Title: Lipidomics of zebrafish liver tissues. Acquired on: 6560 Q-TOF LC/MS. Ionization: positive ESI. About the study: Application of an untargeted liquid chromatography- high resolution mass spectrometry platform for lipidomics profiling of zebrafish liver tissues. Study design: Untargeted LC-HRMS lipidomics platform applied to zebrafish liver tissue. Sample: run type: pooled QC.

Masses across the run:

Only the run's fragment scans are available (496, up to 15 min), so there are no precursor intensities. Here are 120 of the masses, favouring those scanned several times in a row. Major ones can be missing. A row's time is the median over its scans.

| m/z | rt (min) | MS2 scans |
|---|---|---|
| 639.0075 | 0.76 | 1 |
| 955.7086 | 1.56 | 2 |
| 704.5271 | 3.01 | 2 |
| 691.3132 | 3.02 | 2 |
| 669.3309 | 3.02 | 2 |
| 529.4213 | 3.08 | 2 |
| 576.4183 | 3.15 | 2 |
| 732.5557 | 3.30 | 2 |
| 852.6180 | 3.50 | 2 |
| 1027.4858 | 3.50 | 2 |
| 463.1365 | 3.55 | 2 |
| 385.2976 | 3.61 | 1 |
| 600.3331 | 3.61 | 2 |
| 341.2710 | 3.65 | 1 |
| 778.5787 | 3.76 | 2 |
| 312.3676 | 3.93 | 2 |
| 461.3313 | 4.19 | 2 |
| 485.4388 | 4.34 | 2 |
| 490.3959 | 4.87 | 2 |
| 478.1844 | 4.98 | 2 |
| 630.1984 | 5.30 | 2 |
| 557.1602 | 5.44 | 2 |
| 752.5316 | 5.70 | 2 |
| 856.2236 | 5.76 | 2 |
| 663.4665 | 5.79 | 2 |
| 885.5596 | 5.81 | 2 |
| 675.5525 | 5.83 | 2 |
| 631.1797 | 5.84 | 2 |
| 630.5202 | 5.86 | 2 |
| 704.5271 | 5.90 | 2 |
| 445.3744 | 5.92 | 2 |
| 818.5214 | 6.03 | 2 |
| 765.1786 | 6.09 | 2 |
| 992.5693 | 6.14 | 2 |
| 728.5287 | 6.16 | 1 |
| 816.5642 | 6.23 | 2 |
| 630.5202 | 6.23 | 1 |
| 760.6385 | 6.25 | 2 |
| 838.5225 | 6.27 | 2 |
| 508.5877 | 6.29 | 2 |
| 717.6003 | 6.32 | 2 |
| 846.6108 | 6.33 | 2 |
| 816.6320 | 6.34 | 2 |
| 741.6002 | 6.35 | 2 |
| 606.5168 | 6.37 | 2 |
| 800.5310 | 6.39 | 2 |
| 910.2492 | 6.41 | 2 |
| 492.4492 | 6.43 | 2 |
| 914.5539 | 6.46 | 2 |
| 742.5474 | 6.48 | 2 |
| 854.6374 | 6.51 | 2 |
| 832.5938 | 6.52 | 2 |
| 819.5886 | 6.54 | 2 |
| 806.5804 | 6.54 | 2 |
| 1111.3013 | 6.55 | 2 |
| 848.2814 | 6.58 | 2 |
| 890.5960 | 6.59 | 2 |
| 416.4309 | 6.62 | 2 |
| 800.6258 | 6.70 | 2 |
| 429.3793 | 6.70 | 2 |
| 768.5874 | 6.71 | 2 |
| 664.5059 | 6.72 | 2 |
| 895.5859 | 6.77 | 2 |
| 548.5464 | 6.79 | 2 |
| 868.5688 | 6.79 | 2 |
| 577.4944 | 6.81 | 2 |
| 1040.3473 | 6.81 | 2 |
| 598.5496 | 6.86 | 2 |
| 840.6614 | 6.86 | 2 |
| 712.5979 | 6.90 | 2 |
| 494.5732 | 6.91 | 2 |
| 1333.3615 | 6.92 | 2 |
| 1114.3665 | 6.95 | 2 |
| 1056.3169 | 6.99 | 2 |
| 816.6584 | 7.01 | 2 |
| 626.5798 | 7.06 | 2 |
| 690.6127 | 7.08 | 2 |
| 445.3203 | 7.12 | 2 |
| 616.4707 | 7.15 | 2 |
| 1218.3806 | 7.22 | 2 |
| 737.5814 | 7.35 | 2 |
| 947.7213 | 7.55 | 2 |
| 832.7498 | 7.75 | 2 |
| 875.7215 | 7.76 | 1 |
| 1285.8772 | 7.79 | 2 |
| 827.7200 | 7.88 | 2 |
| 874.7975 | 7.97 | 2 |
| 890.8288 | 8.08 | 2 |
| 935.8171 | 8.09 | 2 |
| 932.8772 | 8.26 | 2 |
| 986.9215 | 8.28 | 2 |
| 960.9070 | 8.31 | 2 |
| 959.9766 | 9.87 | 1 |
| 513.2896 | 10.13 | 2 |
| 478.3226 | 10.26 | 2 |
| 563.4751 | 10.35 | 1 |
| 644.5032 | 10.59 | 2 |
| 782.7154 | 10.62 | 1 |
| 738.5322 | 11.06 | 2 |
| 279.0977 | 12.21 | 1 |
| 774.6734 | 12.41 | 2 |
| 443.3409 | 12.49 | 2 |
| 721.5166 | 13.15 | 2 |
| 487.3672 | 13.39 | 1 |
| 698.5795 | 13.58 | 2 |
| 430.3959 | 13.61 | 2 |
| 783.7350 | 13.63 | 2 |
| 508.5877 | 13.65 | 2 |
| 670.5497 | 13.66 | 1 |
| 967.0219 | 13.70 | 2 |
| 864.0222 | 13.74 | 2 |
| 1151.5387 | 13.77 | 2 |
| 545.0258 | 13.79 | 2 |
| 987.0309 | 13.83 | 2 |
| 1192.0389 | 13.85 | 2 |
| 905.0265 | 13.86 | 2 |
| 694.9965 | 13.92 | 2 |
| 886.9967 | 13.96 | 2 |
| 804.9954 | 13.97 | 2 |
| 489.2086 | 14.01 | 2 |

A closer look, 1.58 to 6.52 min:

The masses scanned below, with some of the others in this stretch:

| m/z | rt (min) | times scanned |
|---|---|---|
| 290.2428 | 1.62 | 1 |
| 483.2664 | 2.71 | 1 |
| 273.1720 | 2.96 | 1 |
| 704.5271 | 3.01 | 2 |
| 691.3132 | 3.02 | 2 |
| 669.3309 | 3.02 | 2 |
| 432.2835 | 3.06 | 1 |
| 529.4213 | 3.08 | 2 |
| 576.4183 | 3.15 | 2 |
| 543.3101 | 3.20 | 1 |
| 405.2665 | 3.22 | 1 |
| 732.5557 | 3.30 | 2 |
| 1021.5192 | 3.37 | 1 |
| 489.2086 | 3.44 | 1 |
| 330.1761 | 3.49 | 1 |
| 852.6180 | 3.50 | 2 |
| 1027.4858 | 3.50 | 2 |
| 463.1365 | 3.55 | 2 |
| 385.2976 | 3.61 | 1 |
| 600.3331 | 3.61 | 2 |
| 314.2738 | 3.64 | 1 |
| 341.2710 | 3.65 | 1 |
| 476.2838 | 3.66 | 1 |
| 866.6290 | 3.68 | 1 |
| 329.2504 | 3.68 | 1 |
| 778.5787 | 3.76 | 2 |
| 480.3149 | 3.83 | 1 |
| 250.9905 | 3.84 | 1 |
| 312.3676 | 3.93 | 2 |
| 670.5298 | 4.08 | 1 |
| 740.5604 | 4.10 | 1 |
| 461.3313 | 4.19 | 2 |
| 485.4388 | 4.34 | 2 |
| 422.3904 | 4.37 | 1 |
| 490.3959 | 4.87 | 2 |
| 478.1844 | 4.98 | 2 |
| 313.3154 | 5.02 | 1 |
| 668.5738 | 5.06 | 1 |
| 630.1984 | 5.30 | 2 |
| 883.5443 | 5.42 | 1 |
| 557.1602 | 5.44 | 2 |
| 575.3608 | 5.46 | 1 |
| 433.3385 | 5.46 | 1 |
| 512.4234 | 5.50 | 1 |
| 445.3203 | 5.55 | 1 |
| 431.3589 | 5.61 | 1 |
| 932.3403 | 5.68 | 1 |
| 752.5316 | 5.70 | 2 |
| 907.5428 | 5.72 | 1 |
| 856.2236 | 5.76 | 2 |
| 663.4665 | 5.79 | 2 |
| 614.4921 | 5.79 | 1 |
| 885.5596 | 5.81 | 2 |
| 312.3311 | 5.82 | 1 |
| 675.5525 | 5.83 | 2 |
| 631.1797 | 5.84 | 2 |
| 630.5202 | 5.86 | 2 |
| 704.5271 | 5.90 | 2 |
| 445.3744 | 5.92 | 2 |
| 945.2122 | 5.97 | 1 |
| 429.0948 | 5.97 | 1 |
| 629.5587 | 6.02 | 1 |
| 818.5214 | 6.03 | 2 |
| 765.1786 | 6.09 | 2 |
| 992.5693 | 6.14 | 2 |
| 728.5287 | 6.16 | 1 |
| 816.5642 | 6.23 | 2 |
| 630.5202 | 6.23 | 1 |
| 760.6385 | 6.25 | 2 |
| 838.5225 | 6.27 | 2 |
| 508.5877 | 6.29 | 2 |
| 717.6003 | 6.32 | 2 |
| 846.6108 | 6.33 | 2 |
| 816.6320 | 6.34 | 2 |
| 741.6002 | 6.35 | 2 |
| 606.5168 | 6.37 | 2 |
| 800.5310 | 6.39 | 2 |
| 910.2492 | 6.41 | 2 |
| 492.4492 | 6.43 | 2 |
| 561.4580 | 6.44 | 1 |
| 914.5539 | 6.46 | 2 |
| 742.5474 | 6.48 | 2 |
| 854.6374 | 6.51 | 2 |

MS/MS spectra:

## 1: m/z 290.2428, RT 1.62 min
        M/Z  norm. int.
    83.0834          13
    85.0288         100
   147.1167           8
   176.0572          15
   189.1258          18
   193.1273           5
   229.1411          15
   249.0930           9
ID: By mass alone: 85.0288 C4H5O2+.

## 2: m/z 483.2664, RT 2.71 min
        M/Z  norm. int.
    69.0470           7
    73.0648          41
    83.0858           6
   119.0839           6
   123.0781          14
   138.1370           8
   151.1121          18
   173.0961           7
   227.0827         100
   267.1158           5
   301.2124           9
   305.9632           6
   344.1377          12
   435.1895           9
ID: By mass alone: 151.1121 C10H15O+, 83.0858 C6H11+.

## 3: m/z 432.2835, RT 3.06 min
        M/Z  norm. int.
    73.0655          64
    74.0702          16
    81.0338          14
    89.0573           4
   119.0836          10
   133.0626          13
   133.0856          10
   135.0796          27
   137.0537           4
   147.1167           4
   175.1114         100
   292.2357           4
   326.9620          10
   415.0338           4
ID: By mass alone: 81.0338 C5H5O+, 73.0655 C4H9O+.

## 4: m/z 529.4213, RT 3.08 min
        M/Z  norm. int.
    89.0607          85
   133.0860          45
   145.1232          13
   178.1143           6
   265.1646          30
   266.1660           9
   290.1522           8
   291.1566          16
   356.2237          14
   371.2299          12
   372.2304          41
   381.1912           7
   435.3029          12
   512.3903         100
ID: Mass differences fit NH3 to 512.3903. By mass alone: 145.1232 C8H17O2+.

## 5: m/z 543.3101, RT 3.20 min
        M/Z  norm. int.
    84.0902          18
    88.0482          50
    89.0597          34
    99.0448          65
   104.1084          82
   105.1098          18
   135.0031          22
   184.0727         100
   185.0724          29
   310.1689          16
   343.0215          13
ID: By mass alone: 99.0448 C5H7O2+, 89.0597 C4H9O2+. Often a marker: 89.0597 (polyethylene glycol unit); isomers are possible.

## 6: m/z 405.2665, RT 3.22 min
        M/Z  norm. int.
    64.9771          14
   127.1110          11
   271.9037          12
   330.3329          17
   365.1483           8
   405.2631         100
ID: Best ion formula, uncertain: C24H37O5+.

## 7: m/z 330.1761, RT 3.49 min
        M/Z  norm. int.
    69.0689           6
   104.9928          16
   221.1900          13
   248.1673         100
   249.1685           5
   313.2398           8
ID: Formula candidates: C16H28NO4S+, score 0.44. By mass alone: 69.0689 C5H9+.

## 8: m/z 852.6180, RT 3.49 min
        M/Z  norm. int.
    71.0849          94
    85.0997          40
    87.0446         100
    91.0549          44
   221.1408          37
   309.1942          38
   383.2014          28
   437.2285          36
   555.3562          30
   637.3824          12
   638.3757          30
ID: By mass alone: 91.0549 C7H7+, 87.0446 C4H7O2+, 71.0849 C5H11+. Often a marker: 91.0549 (benzyl or tropylium); isomers are possible.

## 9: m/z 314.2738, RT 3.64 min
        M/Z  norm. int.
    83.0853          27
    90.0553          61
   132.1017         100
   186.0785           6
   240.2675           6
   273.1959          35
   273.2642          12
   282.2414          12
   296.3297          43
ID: C18H36NO3+; most likely C18H35NO3 as [M+H]+. No structure assigned. A better scan would help confirm this. Confidence 0.72.
Peaks: m/z 83.0853 C6H11+ | m/z 90.0553 C3H8NO2+ | m/z 132.1017 C6H14NO2+ | m/z 240.2675 C16H34N+ (loss of C2H2O3) | m/z 282.2414 C17H32NO2+ (loss of CH4O)

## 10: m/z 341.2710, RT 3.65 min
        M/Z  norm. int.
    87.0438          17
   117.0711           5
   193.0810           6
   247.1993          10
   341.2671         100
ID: Best ion formula, uncertain: C20H37O4+.

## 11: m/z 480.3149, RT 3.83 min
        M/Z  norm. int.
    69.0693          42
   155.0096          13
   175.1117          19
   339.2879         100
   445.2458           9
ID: Lipid: LPE 18:1 (C23H46NO7P, [M+H]+).
Peaks: m/z 69.0693 C5H9+ | m/z 155.0096 C3H8O5P+ | m/z 175.1117 C12H15O+ | m/z 339.2879 C21H39O3+

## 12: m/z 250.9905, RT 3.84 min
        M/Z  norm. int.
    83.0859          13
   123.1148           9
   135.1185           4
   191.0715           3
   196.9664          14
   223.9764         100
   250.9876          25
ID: Likely inorganic or metal-containing ion. Confidence 0.80.

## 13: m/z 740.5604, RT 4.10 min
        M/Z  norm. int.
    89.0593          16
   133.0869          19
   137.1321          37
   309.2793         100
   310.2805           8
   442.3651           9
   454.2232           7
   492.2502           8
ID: C38H78NO12+; most likely C38H74O12 as [M+NH4]+. No structure assigned. Confidence 0.95. Likely class: Fatty Acyls.
Peaks: m/z 89.0593 C4H9O2+ | m/z 137.1321 C10H17+ | m/z 309.2793 C20H37O2+
Possible structures for C38H74O12 [M+NH4]+ (probability): 0.22 CCCCCCCCC=CCCCCCCCC(=O)OCCOCCOCCOCCOCCOCCOCCOCCOCCOCCO (in silico) | 0.78 none of these

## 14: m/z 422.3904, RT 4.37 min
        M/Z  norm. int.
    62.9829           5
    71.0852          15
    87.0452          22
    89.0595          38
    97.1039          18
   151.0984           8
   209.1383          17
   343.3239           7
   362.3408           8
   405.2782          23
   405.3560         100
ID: By mass alone: 89.0595 C4H9O2+, 71.0852 C5H11+. Often a marker: 89.0595 (polyethylene glycol unit); isomers are possible.

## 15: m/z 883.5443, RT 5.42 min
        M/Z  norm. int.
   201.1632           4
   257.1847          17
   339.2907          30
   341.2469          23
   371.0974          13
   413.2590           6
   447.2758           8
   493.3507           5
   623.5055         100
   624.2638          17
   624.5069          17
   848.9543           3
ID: C47H80O13P+; most likely C47H79O13P as [M+H]+. No structure assigned. Confidence 0.91.
Peaks: m/z 339.2907 C21H39O3+ | m/z 447.2758 C26H39O6+ | m/z 493.3507 C29H49O6+

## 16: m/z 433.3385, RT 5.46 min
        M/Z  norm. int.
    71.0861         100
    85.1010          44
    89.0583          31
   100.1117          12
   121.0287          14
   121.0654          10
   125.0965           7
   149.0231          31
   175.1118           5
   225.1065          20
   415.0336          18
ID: By mass alone: 125.0965 C8H13O+, 121.0654 C8H9O+, 100.1117 C6H14N+, 85.1010 C6H13+, 71.0861 C5H11+.

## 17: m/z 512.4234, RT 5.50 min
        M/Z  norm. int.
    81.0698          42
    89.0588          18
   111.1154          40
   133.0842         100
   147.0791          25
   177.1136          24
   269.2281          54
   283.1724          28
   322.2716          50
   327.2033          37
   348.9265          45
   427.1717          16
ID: By mass alone: 89.0588 C4H9O2+, 81.0698 C6H9+. Often a marker: 89.0588 (polyethylene glycol unit); isomers are possible.

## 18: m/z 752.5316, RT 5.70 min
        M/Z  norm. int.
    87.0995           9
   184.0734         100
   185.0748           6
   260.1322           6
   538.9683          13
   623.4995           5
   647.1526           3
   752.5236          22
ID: Level 3: PC 34:5 | C42H74NO8P | [M+H]+. Only the total of carbons and double bonds is known.
Peaks: m/z 184.0734 C5H15NO4P+ | m/z 752.5236 C42H75NO8P+ precursor

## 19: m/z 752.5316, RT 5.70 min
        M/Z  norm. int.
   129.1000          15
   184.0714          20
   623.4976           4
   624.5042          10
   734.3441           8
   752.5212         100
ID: phosphatidylcholine; PC 34:5; C42H74NO8P; [M+H]+.

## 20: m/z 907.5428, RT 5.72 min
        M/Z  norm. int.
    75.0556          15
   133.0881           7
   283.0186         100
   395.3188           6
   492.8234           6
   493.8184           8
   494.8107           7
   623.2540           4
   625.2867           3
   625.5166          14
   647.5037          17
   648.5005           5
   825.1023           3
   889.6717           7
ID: C47H81NaO13P+; most likely C47H81O13P as [M+Na]+. No structure assigned. Confidence 0.92.
Peaks: m/z 283.0186 C6H13NaO9P+

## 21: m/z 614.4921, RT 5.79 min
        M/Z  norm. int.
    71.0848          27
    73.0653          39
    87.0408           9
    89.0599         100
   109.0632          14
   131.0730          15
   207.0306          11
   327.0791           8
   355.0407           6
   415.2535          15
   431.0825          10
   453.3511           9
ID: By mass alone: 89.0599 C4H9O2+, 73.0653 C4H9O+, 71.0848 C5H11+. Often a marker: 89.0599 (polyethylene glycol unit); isomers are possible.

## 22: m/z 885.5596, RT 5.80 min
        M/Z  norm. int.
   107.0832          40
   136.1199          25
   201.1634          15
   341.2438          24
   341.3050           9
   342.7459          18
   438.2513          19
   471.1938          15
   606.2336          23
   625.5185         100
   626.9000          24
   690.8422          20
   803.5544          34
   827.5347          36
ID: Best ion formula, uncertain: C47H82O13P+. A better scan would help confirm this.

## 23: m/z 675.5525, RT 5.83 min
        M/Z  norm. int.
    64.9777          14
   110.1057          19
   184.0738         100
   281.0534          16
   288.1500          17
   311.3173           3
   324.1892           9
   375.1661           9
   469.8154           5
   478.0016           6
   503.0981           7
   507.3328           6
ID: [M+H]+ of SM 32:1;O2, C37H75N2O6P (rule-based lipid annotation).
Peaks: m/z 184.0738 C5H15NO4P+

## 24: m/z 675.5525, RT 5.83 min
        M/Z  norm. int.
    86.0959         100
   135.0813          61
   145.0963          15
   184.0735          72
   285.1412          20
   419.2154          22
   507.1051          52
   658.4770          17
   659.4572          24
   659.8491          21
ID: [M+H]+ of SM 32:1;O2, C37H75N2O6P (rule-based lipid annotation).
Peaks: m/z 86.0959 C5H12N+ | m/z 135.0813 C9H11O+ | m/z 145.0963 C6H13N2O2+ | m/z 184.0735 C5H15NO4P+

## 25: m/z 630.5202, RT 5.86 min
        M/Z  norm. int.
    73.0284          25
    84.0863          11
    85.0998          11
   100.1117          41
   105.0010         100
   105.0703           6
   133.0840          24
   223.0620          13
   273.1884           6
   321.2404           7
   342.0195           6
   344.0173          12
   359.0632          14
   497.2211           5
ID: By mass alone: 105.0703 C8H9+, 100.1117 C6H14N+, 73.0284 C3H5O2+.

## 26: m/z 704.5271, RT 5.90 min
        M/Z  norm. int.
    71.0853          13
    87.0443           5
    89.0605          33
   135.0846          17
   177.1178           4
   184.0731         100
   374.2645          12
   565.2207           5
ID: [M+H]+ of PC 30:1, C38H74NO8P (rule-based lipid annotation).
Peaks: m/z 71.0853 C5H11+ | m/z 87.0443 C4H7O2+ | m/z 184.0731 C5H15NO4P+

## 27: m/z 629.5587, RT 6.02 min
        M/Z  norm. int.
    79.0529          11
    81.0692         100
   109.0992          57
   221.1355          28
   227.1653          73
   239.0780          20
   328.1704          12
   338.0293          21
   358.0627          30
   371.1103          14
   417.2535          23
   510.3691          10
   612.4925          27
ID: Best ion formula, uncertain: C41H73O4+. A better scan would help confirm this.

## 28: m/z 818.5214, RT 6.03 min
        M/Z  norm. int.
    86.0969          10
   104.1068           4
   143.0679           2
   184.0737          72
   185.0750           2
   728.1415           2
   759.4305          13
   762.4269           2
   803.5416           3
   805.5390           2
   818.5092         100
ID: By mass alone: 104.1068 C5H14NO+, 86.0969 C5H12N+.

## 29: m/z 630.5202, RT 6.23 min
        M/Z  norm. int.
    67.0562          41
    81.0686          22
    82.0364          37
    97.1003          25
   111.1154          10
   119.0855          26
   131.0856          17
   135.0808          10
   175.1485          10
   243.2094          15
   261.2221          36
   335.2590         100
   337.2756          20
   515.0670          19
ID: By mass alone: 135.0808 C9H11O+, 131.0856 C10H11+, 119.0855 C9H11+, 97.1003 C7H13+.

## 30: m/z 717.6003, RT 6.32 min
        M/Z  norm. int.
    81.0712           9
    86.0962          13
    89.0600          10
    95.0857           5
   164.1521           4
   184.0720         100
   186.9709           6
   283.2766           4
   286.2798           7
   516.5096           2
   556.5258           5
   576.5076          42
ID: sphingomyelin; SM 35:1;O2; C40H81N2O6P; [M+H]+.
Peaks: m/z 86.0962 C5H12N+ | m/z 95.0857 C7H11+ | m/z 184.0720 C5H15NO4P+

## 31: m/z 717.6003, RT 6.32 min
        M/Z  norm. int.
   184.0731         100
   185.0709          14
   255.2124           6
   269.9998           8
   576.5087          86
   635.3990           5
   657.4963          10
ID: Level 3: SM 35:1;O2 | C40H81N2O6P | [M+H]+.
Peaks: m/z 184.0731 C5H15NO4P+ | m/z 185.0709 C11H9N2O+ | m/z 576.5087 C33H71NO4P+

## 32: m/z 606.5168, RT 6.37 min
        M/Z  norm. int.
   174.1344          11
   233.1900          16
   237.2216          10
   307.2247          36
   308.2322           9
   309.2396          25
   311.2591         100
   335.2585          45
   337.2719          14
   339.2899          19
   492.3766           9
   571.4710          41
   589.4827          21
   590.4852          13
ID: DG 34:4, C37H64O5, [M+NH4]+; diacylglycerol by its class-specific fragments. Only the total of carbons and double bonds is known.
Peaks: m/z 233.1900 C16H25O+ | m/z 237.2216 C16H29O+ | m/z 307.2247 C19H31O3+ | m/z 311.2591 C19H35O3+ | m/z 335.2585 C21H35O3+ | m/z 337.2719 C21H37O3+ | m/z 339.2899 C21H39O3+ | m/z 571.4710 C37H63O4+ (loss of H2O + NH3) | m/z 589.4827 C37H65O5+ (loss of NH3)

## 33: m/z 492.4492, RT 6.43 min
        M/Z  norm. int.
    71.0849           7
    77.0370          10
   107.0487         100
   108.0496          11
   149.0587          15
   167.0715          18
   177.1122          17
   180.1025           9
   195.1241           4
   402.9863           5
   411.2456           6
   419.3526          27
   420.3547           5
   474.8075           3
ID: [M+NH4]+ of C31H54O3; a weak lead is octadecyl 3-(3-tert-butyl-4-hydroxyphenyl)propanoate, CCCCCCCCCCCCCCCCCCOC(=O)CCc1ccc(O)c(C(C)(C)C)c1 or something close to it. Confidence 0.64. Likely class: Fatty Acyls.
Peaks: m/z 71.0849 C5H11+ | m/z 107.0487 C7H7O+ | m/z 149.0587 C9H9O2+ | m/z 180.1025 C10H14NO2+ | m/z 419.3526 C27H47O3+ (loss of C4H11N)

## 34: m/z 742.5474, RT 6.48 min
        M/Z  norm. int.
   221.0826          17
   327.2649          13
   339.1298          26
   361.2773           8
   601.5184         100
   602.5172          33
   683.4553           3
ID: Fragments are those of a phosphatidylethanolamine. Mass fits PE 36:3, C41H76NO8P, as [M+H]+.
Peaks: m/z 221.0826 C15H11NO+• | m/z 601.5184 C39H69O4+

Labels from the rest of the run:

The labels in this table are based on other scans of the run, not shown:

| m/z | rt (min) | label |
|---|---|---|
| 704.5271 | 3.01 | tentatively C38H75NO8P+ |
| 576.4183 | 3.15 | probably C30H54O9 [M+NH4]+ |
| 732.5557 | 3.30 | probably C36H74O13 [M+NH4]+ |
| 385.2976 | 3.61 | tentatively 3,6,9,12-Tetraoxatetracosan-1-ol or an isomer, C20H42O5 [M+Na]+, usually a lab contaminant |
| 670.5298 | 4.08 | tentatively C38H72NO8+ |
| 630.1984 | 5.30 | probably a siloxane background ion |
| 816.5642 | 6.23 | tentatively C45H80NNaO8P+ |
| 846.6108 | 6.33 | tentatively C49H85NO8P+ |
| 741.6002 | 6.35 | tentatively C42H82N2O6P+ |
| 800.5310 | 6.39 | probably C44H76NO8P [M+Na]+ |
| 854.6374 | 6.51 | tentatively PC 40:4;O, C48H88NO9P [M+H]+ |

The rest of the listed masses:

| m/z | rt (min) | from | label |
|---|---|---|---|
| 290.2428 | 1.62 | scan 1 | unlabelled |
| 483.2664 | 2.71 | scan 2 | unlabelled |
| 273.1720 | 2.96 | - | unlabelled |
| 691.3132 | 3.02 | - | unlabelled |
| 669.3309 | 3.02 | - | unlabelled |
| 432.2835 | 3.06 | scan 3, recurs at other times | unlabelled (perhaps background, or a peak's tail) |
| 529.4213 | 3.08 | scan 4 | unlabelled |
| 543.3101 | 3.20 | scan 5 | unlabelled |
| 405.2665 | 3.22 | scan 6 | tentatively C24H37O5+ |
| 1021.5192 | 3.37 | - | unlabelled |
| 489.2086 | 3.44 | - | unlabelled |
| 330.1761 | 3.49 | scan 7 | unlabelled |
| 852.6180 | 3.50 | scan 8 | unlabelled |
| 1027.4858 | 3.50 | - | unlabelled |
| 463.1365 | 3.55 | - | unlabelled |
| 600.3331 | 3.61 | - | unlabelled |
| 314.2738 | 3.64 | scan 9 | probably C18H35NO3 [M+H]+ |
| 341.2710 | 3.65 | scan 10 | tentatively C20H37O4+ |
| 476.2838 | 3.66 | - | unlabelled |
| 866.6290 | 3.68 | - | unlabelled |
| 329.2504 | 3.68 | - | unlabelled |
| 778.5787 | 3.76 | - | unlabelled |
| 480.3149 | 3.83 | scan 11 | LPE 18:1, C23H46NO7P [M+H]+ |
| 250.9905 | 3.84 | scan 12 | probably an inorganic or metal-containing ion |
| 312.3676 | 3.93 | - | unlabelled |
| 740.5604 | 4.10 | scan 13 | probably C38H74O12 [M+NH4]+ |
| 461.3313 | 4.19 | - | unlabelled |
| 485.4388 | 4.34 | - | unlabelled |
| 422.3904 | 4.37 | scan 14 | unlabelled |
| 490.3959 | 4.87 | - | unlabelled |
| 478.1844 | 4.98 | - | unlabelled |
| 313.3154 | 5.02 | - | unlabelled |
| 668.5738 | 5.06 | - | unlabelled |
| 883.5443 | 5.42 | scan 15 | probably C47H79O13P [M+H]+ |
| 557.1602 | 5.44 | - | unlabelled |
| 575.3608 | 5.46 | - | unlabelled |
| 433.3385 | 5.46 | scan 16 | unlabelled |
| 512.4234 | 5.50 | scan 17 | unlabelled |
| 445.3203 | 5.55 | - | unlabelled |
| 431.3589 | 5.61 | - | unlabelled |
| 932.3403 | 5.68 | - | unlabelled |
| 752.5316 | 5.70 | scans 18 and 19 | PC 34:5, C42H74NO8P [M+H]+ |
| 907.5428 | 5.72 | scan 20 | probably C47H81O13P [M+Na]+ |
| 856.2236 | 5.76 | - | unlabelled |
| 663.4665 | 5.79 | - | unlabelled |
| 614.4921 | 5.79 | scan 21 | unlabelled |
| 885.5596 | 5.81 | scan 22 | tentatively C47H82O13P+ |
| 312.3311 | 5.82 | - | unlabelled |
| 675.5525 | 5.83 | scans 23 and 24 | SM 32:1;O2, C37H75N2O6P [M+H]+ |
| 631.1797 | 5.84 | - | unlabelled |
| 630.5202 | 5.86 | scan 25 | unlabelled |
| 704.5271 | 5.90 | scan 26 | PC 30:1, C38H74NO8P [M+H]+ |
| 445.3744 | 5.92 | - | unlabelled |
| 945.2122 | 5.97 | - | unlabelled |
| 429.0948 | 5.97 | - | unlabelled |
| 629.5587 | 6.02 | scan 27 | tentatively C41H73O4+ |
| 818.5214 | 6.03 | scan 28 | unlabelled |
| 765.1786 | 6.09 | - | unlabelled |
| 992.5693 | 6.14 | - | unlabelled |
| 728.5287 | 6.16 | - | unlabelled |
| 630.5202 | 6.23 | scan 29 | unlabelled |
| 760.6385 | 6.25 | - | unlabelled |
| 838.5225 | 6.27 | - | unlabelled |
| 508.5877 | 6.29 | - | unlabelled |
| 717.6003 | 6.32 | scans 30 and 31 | SM 35:1;O2, C40H81N2O6P [M+H]+ |
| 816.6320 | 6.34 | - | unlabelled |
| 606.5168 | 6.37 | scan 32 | DG 34:4, C37H64O5 [M+NH4]+ |
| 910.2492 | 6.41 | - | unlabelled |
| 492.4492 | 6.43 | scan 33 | tentatively octadecyl 3-(3-tert-butyl-4-hydroxyphenyl)propanoate or an isomer, C31H54O3 [M+NH4]+, usually a lab contaminant |
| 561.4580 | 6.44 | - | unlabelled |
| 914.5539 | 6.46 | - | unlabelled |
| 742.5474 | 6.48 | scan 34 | PE 36:3, C41H76NO8P [M+H]+ |